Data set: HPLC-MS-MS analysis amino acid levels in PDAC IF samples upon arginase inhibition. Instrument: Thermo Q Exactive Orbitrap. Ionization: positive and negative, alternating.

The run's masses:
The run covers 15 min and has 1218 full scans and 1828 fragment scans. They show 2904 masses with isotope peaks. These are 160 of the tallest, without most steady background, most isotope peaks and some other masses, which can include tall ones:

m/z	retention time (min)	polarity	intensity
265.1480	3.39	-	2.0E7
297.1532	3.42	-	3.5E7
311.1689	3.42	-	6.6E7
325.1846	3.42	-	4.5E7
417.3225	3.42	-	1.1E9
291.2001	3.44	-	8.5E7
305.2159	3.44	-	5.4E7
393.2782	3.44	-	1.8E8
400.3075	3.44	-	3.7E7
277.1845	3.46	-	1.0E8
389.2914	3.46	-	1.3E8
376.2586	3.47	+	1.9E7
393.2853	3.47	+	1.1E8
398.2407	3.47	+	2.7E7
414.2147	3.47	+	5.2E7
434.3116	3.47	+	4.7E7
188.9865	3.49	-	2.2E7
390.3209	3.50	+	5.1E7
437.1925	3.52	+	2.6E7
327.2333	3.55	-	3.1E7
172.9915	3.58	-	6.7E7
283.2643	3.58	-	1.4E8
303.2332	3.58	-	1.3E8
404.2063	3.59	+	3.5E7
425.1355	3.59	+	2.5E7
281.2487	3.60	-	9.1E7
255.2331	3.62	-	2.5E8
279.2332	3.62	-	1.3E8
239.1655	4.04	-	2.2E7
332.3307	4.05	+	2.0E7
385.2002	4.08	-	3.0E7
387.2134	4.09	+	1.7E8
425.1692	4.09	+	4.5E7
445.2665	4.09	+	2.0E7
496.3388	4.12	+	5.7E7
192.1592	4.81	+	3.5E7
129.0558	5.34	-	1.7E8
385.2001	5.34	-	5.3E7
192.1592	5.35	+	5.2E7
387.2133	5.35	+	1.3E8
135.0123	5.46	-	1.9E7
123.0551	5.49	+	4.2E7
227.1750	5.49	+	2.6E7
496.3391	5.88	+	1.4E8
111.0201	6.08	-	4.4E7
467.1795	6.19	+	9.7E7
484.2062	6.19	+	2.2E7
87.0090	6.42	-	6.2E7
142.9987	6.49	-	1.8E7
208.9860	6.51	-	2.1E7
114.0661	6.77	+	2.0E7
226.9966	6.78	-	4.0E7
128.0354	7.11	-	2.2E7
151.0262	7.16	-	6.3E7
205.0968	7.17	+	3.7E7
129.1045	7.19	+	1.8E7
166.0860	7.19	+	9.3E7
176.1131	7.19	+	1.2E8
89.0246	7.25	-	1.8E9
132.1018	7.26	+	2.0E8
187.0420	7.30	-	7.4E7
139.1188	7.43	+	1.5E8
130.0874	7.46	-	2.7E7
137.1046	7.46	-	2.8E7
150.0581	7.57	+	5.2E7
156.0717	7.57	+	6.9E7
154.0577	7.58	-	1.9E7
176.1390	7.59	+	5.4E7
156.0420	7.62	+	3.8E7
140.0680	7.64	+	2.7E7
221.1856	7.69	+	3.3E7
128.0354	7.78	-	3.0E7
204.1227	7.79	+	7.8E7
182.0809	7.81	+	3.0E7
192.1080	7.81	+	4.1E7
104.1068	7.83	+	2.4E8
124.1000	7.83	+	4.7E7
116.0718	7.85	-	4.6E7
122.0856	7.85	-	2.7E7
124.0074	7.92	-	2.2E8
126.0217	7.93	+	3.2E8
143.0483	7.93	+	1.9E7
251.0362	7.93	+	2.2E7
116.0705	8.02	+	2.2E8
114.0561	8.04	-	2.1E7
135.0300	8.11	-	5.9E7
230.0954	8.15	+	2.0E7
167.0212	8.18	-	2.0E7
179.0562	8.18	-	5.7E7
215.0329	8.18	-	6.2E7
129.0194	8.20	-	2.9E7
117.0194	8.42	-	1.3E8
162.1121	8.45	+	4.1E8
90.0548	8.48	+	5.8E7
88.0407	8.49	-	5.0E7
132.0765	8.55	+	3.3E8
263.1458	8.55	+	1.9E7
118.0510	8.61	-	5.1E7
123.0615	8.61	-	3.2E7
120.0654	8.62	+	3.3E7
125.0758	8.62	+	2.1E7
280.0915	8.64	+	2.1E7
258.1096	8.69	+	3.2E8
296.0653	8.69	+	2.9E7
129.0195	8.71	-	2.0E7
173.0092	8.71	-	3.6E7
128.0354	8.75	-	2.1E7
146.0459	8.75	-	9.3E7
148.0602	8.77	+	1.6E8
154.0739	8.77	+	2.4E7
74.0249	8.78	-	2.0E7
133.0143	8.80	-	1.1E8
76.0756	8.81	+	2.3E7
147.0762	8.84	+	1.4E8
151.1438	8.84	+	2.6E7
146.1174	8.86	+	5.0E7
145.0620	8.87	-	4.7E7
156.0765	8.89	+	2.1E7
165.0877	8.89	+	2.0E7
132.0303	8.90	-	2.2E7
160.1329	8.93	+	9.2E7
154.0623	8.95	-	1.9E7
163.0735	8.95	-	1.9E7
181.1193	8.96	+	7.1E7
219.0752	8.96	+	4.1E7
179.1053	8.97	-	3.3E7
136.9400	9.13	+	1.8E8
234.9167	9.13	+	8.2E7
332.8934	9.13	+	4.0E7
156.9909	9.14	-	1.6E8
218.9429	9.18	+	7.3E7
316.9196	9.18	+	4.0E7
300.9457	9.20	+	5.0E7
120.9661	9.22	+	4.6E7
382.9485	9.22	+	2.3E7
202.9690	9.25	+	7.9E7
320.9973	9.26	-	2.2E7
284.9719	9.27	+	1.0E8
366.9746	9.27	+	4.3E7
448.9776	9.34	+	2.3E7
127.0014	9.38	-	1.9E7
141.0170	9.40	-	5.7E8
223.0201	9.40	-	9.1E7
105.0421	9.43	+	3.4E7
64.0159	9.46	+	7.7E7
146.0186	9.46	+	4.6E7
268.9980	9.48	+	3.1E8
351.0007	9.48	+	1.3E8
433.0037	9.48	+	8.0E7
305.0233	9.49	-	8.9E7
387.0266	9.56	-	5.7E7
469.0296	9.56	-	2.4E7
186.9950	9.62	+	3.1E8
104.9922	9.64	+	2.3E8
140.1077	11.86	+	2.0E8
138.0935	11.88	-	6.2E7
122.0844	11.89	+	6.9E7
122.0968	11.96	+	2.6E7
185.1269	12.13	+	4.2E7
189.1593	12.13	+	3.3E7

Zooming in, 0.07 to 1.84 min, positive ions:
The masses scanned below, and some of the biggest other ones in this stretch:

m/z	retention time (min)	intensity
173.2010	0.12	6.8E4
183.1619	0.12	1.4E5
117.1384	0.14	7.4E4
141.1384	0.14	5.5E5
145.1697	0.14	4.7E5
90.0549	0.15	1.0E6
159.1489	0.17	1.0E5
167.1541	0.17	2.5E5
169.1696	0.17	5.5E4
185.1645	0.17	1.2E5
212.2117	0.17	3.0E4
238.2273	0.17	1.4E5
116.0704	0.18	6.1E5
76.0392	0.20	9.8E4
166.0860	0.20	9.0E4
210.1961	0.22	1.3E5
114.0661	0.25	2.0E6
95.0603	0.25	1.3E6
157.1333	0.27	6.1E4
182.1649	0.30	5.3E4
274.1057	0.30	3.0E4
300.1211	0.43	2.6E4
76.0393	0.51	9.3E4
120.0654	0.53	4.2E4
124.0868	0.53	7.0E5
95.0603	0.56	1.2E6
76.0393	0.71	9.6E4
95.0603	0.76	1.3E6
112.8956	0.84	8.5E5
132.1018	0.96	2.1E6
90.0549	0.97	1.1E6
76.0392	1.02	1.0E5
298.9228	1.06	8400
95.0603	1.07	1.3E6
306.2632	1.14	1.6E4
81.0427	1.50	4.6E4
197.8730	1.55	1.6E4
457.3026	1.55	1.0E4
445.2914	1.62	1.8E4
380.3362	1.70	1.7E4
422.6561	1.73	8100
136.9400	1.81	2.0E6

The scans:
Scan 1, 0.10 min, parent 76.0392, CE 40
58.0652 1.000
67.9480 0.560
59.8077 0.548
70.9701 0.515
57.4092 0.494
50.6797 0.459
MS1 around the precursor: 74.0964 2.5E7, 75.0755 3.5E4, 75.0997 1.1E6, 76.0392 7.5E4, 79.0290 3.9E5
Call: Ion formula probably C2H6NO2+. Much of the strong signal is not assigned to this ion.

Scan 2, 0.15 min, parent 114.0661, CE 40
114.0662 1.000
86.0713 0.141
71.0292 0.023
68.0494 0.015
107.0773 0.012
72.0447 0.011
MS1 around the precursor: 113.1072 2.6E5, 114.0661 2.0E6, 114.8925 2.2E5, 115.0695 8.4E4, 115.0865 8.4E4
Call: Tentatively Creatinine, CN1CC(=O)NC1=N or a related isomer (C4H7N3O, [M+H]+). Confidence 0.64.
Annotated peaks: 72.0447 C3H6NO+; 86.0713 C3H8N3+; 114.0662 C4H8N3O+ (precursor)
Structure candidates, most likely first: Creatinine, CN1CC(=O)NC1=N as [M+H]+, p=32%; Creatine, CN(CC(=O)O)C(=N)N as [M+H-H2O]+, p=3%; not listed, p=65%

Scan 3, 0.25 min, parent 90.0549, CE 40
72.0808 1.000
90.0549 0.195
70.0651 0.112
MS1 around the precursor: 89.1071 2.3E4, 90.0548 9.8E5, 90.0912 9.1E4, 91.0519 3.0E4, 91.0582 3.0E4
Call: The ion is C3H8NO2+. Much of the strong signal is not assigned to this ion.

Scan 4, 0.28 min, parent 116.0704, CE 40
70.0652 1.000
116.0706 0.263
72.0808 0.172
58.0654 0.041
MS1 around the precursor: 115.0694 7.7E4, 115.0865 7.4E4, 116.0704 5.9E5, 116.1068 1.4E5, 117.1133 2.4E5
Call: Ion C5H10NO2+, likely [M+H]+ of C5H9NO2; structure open. Confidence 0.71. Likely class: Carboxylic acids and derivatives.
Annotated peaks: 58.0654 C3H8N+; 70.0652 C4H8N+; 72.0808 C4H10N+; 116.0706 C5H10NO2+ (precursor)
Structure candidates for C5H9NO2 [M+H]+, most likely first: Proline, O=C(O)C1CCCN1, p=32%; not listed, p=68%

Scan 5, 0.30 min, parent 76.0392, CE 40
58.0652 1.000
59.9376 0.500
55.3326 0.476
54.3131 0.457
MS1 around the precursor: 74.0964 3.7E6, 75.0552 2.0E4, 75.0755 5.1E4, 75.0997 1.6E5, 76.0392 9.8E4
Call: Ion formula probably C2H6NO2+. A better scan would help confirm this. Much of the strong signal is not assigned to this ion.

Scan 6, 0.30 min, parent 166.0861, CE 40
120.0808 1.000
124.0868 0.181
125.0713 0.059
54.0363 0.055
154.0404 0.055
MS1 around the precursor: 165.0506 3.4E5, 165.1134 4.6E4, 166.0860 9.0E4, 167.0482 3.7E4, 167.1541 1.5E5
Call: Ion C9H12NO2+, likely [M+H]+ of C9H11NO2; structure open. Confidence 0.88.
Annotated peaks: 120.0808 C8H10N+
Structure candidates for C9H11NO2 [M+H]+, most likely first: Phenylalanine, NC(Cc1ccccc1)C(=O)O, p=27%; not listed, p=73%

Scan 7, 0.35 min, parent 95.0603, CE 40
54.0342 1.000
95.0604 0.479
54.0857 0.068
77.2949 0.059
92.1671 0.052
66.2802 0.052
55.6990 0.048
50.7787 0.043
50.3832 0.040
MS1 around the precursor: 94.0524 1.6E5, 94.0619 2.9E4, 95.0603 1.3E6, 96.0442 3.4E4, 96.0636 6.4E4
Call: The ion is C5H7N2+. A better scan would help confirm this. Confidence 0.96.
Annotated peaks: 54.0342 C3H4N+; 95.0604 C5H7N2+ (precursor)

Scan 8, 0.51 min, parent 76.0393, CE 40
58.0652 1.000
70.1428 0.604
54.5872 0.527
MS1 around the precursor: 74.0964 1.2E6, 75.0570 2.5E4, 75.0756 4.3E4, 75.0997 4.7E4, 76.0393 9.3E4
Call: The ion is C2H6NO2+. A better scan would help confirm this. Much of the strong signal is not assigned to this ion.

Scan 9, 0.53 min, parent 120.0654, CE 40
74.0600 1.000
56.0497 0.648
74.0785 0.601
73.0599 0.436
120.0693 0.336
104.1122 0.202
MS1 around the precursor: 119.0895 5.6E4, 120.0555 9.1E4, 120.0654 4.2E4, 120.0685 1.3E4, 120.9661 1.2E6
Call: Losses from the precursor: CH2O2 to 74.0600, CH2O2 + H2O to 56.0497. Small ions: 74.0600 C3H8NO+, 56.0497 C3H6N+. The spectrum may be mixed.

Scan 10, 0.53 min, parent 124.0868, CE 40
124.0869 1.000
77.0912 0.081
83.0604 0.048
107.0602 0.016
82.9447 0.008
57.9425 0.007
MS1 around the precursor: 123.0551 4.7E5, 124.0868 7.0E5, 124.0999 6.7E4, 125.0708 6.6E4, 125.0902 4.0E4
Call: The ion is C6H10N3+.

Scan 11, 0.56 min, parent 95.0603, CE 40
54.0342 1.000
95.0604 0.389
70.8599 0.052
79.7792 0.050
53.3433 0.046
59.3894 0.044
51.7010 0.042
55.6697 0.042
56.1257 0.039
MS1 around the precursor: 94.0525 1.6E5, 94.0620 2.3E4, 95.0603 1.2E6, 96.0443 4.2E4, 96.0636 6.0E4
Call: The ion is C5H7N2+. A better scan would help confirm this. Confidence 0.96.
Annotated peaks: 54.0342 C3H4N+; 95.0604 C5H7N2+ (precursor)

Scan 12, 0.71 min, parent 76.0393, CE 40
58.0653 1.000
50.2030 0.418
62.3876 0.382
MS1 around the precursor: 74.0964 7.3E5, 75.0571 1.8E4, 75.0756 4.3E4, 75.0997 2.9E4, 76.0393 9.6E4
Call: The ion is C2H6NO2+. A better scan would help confirm this. Much of the strong signal is not assigned to this ion.

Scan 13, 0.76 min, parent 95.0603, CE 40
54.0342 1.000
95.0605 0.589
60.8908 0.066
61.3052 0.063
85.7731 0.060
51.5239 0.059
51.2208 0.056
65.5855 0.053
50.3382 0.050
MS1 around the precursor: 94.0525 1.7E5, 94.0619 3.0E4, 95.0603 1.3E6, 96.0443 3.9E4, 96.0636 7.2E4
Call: The ion is C5H7N2+. A better scan would help confirm this. Confidence 0.96.
Annotated peaks: 54.0342 C3H4N+; 95.0605 C5H7N2+ (precursor)

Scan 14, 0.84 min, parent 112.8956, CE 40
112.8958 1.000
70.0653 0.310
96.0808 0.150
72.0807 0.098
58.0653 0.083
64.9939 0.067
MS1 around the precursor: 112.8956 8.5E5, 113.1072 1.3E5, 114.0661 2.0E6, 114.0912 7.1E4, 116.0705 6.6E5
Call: Unknown.

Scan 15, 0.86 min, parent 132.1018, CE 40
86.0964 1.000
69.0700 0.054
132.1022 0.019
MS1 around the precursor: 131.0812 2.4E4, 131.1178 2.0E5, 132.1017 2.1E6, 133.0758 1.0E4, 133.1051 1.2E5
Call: Tentatively Isoleucine, CCC(C)C(N)C(=O)O or a related isomer (C6H13NO2, [M+H]+). Confidence 0.53. Likely class: Carboxylic acids and derivatives.
Annotated peaks: 69.0700 C5H9+; 86.0964 C5H12N+; 132.1022 C6H14NO2+ (precursor)
Structure candidates for C6H13NO2 [M+H]+, most likely first: Isoleucine, CCC(C)C(N)C(=O)O, p=32%; Leucine, CC(C)CC(N)C(=O)O, p=9%; Norleucine, CCCCC(N)C(=O)O, p=3%; not listed, p=56%

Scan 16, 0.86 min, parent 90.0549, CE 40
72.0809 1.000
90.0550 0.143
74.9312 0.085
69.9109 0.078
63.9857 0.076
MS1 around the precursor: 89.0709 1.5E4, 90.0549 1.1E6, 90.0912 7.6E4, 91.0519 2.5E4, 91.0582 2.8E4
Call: Ion formula probably C3H8NO2+. Much of the strong signal is not assigned to this ion.

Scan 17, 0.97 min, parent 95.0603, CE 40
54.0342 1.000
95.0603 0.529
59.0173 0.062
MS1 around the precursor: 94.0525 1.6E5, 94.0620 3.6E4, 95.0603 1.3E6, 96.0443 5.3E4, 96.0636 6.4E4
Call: The ion is C5H7N2+. A better scan would help confirm this. Confidence 0.97.
Annotated peaks: 54.0342 C3H4N+; 95.0603 C5H7N2+ (precursor)

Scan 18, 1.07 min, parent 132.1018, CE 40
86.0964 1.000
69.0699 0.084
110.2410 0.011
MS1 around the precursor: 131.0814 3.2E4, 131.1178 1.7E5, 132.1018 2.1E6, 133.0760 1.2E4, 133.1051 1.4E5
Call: Tentatively Isoleucine, CCC(C)C(N)C(=O)O or a related isomer (C6H13NO2, [M+H]+). Confidence 0.53. Likely class: Carboxylic acids and derivatives.
Annotated peaks: 69.0699 C5H9+; 86.0964 C5H12N+
Structure candidates for C6H13NO2 [M+H]+, most likely first: Isoleucine, CCC(C)C(N)C(=O)O, p=32%; Leucine, CC(C)CC(N)C(=O)O, p=9%; Norleucine, CCCCC(N)C(=O)O, p=3%; not listed, p=56%

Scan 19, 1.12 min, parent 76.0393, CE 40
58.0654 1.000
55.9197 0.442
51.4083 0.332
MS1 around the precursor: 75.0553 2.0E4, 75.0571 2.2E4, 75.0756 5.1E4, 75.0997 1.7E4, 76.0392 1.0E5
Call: Ion formula probably C2H6NO2+. A better scan would help confirm this. Much of the strong signal is not assigned to this ion.

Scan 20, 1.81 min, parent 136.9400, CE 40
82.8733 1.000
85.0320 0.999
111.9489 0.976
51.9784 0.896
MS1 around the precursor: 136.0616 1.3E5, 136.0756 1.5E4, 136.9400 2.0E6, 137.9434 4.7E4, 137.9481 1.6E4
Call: Reads as inorganic or metal-containing ion. Confidence 0.65.

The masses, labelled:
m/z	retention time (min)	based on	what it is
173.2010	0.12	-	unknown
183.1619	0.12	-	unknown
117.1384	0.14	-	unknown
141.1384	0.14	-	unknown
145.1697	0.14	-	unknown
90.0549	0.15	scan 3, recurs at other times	probably C3H8NO2+ (the spectrum may be mixed) (perhaps background, or a peak's tail)
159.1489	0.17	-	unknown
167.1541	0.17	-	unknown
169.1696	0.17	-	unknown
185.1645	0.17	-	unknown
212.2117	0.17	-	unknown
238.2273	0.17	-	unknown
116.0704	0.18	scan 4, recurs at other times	probably C5H9NO2 [M+H]+ (perhaps background, or a peak's tail)
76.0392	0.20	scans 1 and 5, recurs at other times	tentatively C2H6NO2+ (the spectrum may be mixed) (perhaps background, or a peak's tail)
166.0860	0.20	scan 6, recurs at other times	probably C9H11NO2 [M+H]+ (perhaps background, or a peak's tail)
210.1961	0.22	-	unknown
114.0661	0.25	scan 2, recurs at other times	tentatively Creatinine or an isomer, C4H7N3O [M+H]+ (perhaps background, or a peak's tail)
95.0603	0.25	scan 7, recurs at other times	probably C5H7N2+ (perhaps background, or a peak's tail)
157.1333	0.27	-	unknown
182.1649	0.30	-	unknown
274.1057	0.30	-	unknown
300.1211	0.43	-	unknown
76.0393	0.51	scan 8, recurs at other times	probably C2H6NO2+ (the spectrum may be mixed) (perhaps background, or a peak's tail)
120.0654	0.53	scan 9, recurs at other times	unknown (perhaps background, or a peak's tail)
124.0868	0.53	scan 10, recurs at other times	probably C6H10N3+ (perhaps background, or a peak's tail)
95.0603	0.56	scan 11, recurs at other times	probably C5H7N2+ (perhaps background, or a peak's tail)
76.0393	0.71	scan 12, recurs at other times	probably C2H6NO2+ (the spectrum may be mixed) (perhaps background, or a peak's tail)
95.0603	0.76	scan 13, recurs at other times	probably C5H7N2+ (perhaps background, or a peak's tail)
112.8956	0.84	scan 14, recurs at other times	unknown (perhaps background, or a peak's tail)
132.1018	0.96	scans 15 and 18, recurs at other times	tentatively Isoleucine or an isomer, C6H13NO2 [M+H]+ (perhaps background, or a peak's tail)
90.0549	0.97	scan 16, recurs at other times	tentatively C3H8NO2+ (the spectrum may be mixed) (perhaps background, or a peak's tail)
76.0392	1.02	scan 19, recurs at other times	tentatively C2H6NO2+ (the spectrum may be mixed) (perhaps background, or a peak's tail)
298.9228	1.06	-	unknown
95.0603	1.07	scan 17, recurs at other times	probably C5H7N2+ (perhaps background, or a peak's tail)
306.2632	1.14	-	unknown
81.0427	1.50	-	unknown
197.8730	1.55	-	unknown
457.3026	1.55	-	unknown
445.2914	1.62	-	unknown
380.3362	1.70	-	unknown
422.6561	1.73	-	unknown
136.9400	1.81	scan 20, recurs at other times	probably an inorganic or metal-containing ion (perhaps background, or a peak's tail)